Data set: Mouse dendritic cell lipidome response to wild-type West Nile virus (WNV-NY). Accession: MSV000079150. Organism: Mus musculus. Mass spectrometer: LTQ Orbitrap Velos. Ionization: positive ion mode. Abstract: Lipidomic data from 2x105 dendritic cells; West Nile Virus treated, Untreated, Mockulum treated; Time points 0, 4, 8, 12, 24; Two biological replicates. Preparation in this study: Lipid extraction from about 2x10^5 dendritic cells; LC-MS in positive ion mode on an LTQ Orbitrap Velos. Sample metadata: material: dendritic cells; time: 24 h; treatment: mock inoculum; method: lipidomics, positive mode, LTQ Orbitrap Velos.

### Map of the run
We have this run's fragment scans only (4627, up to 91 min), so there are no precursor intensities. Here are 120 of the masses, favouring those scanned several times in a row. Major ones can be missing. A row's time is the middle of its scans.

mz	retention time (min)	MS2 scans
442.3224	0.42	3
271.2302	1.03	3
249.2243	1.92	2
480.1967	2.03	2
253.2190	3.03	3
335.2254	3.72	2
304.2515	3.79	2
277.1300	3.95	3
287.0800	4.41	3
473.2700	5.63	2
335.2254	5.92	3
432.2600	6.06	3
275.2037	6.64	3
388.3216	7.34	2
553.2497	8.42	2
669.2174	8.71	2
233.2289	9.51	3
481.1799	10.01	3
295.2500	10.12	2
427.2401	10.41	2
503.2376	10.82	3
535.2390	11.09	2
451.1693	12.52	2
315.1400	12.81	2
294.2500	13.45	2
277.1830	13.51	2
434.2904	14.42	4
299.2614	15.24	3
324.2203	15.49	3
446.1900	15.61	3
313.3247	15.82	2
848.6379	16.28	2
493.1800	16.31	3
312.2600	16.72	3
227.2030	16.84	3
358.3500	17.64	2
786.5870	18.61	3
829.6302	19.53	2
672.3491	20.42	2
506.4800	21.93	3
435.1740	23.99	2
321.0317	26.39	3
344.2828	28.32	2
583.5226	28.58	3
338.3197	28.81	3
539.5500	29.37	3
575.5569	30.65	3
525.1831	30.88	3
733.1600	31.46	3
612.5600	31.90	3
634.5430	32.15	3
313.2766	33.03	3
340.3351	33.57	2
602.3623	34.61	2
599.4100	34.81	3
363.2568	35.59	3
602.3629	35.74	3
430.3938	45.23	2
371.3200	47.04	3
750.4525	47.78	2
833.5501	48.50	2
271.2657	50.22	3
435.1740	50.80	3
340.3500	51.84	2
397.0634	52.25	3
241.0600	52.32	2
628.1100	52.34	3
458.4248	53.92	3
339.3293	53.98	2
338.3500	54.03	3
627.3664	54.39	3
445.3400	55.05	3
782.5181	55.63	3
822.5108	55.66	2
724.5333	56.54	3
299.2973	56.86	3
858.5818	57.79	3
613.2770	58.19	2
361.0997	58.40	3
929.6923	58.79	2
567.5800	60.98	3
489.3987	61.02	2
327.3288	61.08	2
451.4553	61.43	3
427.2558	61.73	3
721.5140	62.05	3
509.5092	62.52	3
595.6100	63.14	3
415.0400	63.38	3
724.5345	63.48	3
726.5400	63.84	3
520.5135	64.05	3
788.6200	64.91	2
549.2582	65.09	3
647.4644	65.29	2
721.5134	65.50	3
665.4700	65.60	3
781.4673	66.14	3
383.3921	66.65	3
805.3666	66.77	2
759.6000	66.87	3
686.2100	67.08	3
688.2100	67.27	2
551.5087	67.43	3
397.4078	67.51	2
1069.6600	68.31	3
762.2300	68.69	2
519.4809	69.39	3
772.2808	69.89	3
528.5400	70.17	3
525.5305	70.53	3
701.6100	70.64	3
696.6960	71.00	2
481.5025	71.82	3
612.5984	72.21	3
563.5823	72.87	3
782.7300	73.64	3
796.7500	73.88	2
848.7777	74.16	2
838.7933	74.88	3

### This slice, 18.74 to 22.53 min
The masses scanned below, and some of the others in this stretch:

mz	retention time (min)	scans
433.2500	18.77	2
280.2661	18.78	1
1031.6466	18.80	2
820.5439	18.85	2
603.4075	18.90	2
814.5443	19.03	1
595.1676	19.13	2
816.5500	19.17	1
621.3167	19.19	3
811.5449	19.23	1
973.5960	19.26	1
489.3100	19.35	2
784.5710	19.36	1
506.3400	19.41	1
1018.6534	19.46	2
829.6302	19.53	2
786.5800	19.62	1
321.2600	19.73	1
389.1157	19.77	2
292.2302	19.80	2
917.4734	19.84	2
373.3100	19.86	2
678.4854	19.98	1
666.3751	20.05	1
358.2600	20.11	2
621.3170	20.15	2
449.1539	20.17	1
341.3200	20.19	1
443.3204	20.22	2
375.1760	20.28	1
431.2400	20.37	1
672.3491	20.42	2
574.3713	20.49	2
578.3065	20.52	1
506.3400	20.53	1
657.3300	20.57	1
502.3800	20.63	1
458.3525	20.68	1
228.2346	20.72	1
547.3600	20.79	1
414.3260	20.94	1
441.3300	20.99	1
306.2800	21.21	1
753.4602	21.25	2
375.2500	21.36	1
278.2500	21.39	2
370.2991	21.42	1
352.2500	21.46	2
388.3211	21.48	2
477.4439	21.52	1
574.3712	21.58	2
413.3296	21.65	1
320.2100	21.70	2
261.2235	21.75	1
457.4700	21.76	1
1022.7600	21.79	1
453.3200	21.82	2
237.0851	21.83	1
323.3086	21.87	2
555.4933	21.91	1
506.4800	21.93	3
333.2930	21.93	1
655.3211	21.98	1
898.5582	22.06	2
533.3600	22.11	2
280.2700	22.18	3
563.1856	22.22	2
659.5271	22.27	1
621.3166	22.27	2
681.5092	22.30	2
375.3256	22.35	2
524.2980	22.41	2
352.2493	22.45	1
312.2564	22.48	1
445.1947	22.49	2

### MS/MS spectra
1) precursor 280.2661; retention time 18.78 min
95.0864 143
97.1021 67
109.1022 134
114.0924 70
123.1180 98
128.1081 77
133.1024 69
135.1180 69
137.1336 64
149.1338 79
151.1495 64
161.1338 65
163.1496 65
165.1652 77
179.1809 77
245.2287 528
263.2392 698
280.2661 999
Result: Likely the lipid FA 18:2 amide (C18H33NO, [M+H]+). Confidence 0.73.
Peak formulas, by exact mass: 280.2661 = C18H34NO+ (precursor) | 263.2392 = C18H31O+ (NH3 lost) | 245.2287 = C18H29+ (H2O + NH3 lost) | 179.1809 = C13H23+ | 165.1652 = C12H21+ | 163.1496 = C12H19+ | 151.1495 = C11H19+ | 149.1338 = C11H17+ | 137.1336 = C10H17+ | 135.1180 = C10H15+ | 133.1024 = C10H13+ | 128.1081 = C7H14NO+ | 123.1180 = C9H15+ | 114.0924 = C6H12NO+ | 109.1022 = C8H13+ | 97.1021 = C7H13+ | 95.0864 = C7H11+

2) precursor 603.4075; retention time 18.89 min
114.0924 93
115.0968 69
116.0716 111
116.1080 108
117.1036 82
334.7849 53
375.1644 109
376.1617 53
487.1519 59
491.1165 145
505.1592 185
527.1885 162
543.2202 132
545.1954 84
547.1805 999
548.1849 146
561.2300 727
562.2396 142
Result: By mass alone: 117.1036 C5H13N2O+, 116.1080 C6H14NO+, 116.0716 C5H10NO2+, 114.0924 C6H12NO+. No formula scored well. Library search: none.

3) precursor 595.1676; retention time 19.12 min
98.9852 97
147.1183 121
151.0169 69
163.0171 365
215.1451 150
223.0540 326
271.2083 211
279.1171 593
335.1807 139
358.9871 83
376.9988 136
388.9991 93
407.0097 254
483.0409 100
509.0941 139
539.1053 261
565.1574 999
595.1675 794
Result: Mass differences fit CH2O to 565.1574, C4H8 to 539.1053. By mass alone: 147.1183 C11H15+. No formula scored well. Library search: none.

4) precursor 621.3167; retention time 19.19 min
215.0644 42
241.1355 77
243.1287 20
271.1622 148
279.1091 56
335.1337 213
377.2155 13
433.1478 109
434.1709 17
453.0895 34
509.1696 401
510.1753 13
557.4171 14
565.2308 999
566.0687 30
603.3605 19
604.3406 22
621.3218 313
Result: Ion formula C33H51O7P2+; adduct and structure open. A better scan would help confirm this. Some main peaks are unassigned, so the spectrum may be mixed.

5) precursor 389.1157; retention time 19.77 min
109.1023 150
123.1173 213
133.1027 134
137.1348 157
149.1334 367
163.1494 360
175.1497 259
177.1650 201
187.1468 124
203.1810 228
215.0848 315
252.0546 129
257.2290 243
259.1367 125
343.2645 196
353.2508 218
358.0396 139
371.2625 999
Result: By mass alone: 163.1494 C12H19+, 149.1334 C11H17+, 133.1027 C10H13+, 109.1023 C8H13+. No formula scored well. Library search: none.

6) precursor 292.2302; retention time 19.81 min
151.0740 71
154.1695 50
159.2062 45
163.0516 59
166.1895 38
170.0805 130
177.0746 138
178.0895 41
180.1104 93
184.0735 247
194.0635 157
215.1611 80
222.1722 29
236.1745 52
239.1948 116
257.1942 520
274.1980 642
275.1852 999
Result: Ion formula C18H30NO2+; adduct and structure open. A better scan would help confirm this. Some main peaks are unassigned, so the spectrum may be mixed.

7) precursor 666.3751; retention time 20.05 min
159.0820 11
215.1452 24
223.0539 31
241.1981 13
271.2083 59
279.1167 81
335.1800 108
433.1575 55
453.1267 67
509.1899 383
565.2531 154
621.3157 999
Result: Mass differences fit C2H7N to 621.3157. Ranked ion formulas (unconfirmed): C35H58NO7P2+, score 0.39. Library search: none.

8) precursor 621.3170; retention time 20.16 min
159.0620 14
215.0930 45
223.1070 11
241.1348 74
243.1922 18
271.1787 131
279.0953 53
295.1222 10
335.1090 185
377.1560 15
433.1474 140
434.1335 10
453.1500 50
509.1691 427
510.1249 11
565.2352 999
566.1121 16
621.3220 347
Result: Ion formula C33H51O7P2+; adduct and structure open. A better scan would help confirm this. Some main peaks are unassigned, so the spectrum may be mixed.

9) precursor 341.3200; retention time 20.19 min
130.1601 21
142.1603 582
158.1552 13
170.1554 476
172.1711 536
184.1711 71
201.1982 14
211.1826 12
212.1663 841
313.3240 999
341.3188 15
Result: Ion C20H41N2O2+, likely [M+H]+ of C20H40N2O2; structure open. Confidence 0.99.
Peak formulas, by exact mass: 341.3188 = C20H41N2O2+ (precursor) | 313.3240 = C19H41N2O+ (CO lost) | 212.1663 = C12H22NO2+ | 184.1711 = C11H22NO+ | 172.1711 = C10H22NO+ | 170.1554 = C10H20NO+ | 142.1603 = C9H20N+

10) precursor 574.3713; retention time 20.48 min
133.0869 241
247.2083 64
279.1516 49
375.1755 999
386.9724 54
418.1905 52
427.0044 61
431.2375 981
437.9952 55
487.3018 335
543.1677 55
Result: By mass alone: 133.0869 C6H13O3+. Often a marker: 133.0869 (polyethylene glycol unit); isomers are possible. Ranked ion formulas (unconfirmed): C33H53NO5P+, score 0.27. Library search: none.

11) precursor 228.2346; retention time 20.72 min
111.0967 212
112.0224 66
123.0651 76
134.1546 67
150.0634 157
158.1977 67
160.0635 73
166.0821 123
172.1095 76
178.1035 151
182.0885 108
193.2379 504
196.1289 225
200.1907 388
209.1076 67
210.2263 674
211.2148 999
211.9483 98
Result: No formula scored well. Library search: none.

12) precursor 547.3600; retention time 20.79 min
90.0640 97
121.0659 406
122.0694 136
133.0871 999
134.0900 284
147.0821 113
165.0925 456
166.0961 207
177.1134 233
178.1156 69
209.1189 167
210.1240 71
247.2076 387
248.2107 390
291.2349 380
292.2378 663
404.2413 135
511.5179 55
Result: By mass alone: 165.0925 C10H13O2+, 133.0871 C6H13O3+, 121.0659 C8H9O+. Often a marker: 133.0871 (polyethylene glycol unit); isomers are possible. No formula scored well. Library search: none.

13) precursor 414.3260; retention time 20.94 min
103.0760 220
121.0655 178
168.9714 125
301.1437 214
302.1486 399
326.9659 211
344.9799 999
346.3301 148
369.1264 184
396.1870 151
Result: By mass alone: 121.0655 C8H9O+, 103.0760 C5H11O2+. No formula scored well. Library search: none.

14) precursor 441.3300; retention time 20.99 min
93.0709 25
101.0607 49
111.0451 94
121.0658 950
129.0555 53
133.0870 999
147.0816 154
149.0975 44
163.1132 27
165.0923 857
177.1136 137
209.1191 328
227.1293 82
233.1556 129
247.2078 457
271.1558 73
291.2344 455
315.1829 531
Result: By mass alone: 133.0870 C6H13O3+, 129.0555 C6H9O3+, 121.0658 C8H9O+, 111.0451 C6H7O2+. Often a marker: 133.0870 (polyethylene glycol unit); isomers are possible. No formula scored well. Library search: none.

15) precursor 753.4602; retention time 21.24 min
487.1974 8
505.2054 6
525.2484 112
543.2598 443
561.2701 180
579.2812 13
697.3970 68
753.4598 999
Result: Mass differences fit C4H8 to 697.3970. Ranked ion formulas (unconfirmed): C39H65N2O12+, score 0.38. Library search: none.

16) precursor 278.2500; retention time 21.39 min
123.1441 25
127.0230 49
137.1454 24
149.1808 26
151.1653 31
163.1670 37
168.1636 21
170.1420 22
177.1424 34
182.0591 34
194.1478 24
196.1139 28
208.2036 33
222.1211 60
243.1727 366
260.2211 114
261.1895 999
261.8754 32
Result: Ion formula C18H32NO+; adduct and structure open. A better scan would help confirm this. Some main peaks are unassigned, so the spectrum may be mixed.

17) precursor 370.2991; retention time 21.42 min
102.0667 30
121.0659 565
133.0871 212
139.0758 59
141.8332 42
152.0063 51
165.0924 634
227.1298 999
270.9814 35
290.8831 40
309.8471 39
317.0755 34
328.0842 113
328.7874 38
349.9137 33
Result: Ion C21H40NO4+, likely [M+NH4]+ of C21H36O4; structure open. Confidence 0.94. Likely class: Phenol ethers.
Structure candidates for C21H36O4 [M+NH4]+, most likely first: CCCCCCC(C)(C)c1ccc(OCCOCCOCCO)cc1 (29%) | not listed (71%)
Peak formulas, by exact mass: 227.1298 = C12H19O4+ | 165.0924 = C10H13O2+ | 139.0758 = C8H11O2+ | 121.0659 = C8H9O+

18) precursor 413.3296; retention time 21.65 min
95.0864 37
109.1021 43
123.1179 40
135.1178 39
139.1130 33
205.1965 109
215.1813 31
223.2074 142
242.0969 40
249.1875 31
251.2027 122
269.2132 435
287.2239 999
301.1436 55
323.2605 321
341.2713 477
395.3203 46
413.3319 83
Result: Tentative composition C24H45O5+. Confidence 0.81.
Peak formulas, by exact mass: 413.3319 = C24H45O5+ (precursor) | 395.3203 = C24H43O4+ (H2O lost) | 341.2713 = C20H37O4+ (C4H8O lost) | 323.2605 = C20H35O3+ (C4H10O2 lost) | 287.2239 = C16H31O4+ | 269.2132 = C16H29O3+ | 251.2027 = C16H27O2+ | 223.2074 = C15H27O+ | 205.1965 = C15H25+ | 109.1021 = C8H13+

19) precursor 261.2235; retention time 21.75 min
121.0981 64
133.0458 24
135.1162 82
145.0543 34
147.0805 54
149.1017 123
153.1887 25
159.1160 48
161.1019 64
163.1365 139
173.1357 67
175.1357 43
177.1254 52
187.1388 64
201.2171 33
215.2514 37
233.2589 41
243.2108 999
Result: Tentative composition C18H29O+.

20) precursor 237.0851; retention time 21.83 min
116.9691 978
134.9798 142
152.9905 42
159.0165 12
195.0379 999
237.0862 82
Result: Probably not a sample metabolite as such: calcium adduct ion, CaC8H21O3S+. Confidence 0.93.

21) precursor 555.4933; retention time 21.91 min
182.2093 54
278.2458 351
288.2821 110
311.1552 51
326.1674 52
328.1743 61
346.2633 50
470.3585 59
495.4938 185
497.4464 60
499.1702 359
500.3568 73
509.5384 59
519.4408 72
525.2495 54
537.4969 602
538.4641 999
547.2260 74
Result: Tentative composition C36H63N2O2+.

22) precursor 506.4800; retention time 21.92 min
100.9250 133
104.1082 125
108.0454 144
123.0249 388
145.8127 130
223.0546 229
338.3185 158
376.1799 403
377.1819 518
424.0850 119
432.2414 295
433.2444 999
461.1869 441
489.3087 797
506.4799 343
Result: By mass alone: 108.0454 C6H6NO+, 104.1082 C5H14NO+. No formula scored well. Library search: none.

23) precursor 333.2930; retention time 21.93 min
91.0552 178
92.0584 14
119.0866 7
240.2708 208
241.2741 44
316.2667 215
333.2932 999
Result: Ion formula C21H37N2O+; adduct and structure open. Confidence 0.98.
Peak formulas, by exact mass: 333.2932 = C21H37N2O+ (precursor) | 316.2667 = C21H34NO+ (NH3 lost) | 240.2708 = C16H34N+ (C5H3NO lost) | 91.0552 = C7H7+

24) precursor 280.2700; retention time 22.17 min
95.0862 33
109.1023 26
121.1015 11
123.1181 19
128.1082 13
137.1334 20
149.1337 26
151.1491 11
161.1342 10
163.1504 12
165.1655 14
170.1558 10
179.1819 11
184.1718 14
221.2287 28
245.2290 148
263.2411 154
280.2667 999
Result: No formula scored well. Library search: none.

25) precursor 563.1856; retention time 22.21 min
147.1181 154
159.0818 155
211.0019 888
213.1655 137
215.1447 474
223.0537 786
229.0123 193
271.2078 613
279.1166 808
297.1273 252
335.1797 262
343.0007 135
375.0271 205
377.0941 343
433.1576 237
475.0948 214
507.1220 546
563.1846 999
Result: Mass differences fit C4H8 to 507.1220. Ranked ion formulas (unconfirmed): C24H37O11P2+, score 0.84. Top candidate: [M+H]+ of C24H36O11P2. Assuming C24H37O11P2+: assigned ions: 507.1220 C20H29O11P2+, 475.0948 C19H25O10P2+, 433.1576 C19H31O7P2+, 377.0941 C15H23O7P2+, 375.0271 C10H17O11P2+, 343.0007 C9H13O10P2+, 335.1797 C19H28O3P+, 297.1273 C15H22O4P+, 279.1166 C15H20O3P+, 271.2078 C19H27O+, 229.0123 C5H10O8P+, 223.0537 C11H12O3P+, 215.1447 C15H19O+, 213.1655 C16H21+, 211.0019 C5H8O7P+, 159.0818 C11H11O+, 147.1181 C11H15+. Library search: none.

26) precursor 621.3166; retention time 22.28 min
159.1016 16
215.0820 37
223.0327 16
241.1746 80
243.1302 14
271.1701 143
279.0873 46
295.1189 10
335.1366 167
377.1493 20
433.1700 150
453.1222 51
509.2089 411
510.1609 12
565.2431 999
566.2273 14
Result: Ion formula C33H51O7P2+; adduct and structure open. A better scan would help confirm this.

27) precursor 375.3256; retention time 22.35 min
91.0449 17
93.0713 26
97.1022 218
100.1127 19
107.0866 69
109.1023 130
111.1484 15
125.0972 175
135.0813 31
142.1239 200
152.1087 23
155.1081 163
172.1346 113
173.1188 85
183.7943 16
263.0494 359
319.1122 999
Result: By mass alone: 173.1188 C9H17O3+, 172.1346 C9H18NO2+, 155.1081 C9H15O2+, 142.1239 C8H16NO+, 125.0972 C8H13O+, 109.1023 C8H13+, 107.0866 C8H11+, 97.1022 C7H13+. No formula scored well. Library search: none.

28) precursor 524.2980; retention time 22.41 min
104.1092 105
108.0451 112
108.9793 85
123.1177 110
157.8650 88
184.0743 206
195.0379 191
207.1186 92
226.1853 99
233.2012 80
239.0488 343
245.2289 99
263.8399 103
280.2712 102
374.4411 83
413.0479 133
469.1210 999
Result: By mass alone: 123.1177 C9H15+, 108.0451 C6H6NO+. No formula scored well. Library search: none.

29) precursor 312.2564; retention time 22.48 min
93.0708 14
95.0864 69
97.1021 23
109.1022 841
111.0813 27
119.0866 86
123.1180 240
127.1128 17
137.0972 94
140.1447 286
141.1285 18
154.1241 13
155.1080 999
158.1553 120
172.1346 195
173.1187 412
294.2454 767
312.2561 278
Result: Ion C18H34NO3+, likely [M+H]+ of C18H33NO3; structure open. Confidence 0.85.
Peak formulas, by exact mass: 312.2561 = C18H34NO3+ (precursor) | 294.2454 = C18H32NO2+ (H2O lost) | 173.1187 = C9H17O3+ | 172.1346 = C9H18NO2+ | 158.1553 = C9H20NO+ | 155.1080 = C9H15O2+ | 140.1447 = C9H18N+ | 137.0972 = C9H13O+ | 123.1180 = C9H15+ | 119.0866 = C9H11+ | 109.1022 = C8H13+ | 95.0864 = C7H11+

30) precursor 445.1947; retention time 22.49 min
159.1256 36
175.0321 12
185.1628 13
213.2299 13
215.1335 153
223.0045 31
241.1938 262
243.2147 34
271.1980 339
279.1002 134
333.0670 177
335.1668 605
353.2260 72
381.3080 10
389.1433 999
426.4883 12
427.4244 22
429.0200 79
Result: Ranked ion formulas (unconfirmed): C22H29N4O4S+, score 0.43. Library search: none.

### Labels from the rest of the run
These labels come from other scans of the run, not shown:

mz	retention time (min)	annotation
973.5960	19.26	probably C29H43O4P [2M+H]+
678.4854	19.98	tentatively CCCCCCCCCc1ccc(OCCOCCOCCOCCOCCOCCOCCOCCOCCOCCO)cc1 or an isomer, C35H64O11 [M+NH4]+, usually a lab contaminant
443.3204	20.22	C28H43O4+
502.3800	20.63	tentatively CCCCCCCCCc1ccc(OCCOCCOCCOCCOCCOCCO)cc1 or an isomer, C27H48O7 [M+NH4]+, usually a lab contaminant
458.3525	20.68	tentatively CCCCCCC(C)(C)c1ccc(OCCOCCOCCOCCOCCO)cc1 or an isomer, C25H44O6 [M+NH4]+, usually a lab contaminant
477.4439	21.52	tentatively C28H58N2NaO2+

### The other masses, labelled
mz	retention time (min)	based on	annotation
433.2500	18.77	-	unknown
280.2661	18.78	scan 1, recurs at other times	likely FA 18:2 amide, C18H33NO [M+H]+ (perhaps background, or a peak's tail)
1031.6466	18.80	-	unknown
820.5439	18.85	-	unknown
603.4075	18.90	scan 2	unknown
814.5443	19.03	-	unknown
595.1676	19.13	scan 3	unknown
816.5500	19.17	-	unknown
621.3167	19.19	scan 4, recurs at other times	probably C33H51O7P2+ (the spectrum may be mixed) (perhaps background, or a peak's tail)
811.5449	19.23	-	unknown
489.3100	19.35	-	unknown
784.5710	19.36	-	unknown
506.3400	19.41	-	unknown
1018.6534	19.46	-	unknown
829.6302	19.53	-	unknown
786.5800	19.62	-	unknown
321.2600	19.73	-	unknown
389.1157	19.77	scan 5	unknown
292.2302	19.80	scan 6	probably C18H30NO2+ (the spectrum may be mixed)
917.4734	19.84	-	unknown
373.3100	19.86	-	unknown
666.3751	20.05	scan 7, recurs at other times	unknown (perhaps background, or a peak's tail)
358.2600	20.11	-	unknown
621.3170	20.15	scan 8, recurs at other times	probably C33H51O7P2+ (the spectrum may be mixed) (perhaps background, or a peak's tail)
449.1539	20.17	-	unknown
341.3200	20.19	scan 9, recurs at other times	probably C20H40N2O2 [M+H]+ (perhaps background, or a peak's tail)
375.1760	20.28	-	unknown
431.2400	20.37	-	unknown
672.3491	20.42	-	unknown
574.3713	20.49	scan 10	unknown
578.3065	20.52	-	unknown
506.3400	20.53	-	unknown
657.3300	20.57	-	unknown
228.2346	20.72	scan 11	unknown
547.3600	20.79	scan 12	unknown
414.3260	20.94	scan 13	unknown
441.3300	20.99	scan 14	unknown
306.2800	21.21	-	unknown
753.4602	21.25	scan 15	unknown
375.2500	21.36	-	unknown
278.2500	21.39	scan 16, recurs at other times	probably C18H32NO+ (the spectrum may be mixed) (perhaps background, or a peak's tail)
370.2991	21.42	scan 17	probably C21H36O4 [M+NH4]+
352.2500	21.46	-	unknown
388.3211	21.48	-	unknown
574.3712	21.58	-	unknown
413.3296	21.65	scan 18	tentatively C24H45O5+
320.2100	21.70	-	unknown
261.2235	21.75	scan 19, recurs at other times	tentatively C18H29O+ (perhaps background, or a peak's tail)
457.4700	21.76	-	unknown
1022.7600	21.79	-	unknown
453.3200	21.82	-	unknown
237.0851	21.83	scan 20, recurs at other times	probably a calcium adduct ion (perhaps background, or a peak's tail)
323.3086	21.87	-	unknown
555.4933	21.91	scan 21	tentatively C36H63N2O2+
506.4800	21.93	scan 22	unknown
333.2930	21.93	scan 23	C21H37N2O+
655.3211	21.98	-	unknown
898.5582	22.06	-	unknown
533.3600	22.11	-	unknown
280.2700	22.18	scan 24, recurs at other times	unknown (perhaps background, or a peak's tail)
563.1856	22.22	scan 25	unknown
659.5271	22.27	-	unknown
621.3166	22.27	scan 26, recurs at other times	probably C33H51O7P2+ (perhaps background, or a peak's tail)
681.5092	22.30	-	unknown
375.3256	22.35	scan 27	unknown
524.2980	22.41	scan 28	unknown
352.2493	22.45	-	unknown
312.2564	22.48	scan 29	probably C18H33NO3 [M+H]+
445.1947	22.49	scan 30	unknown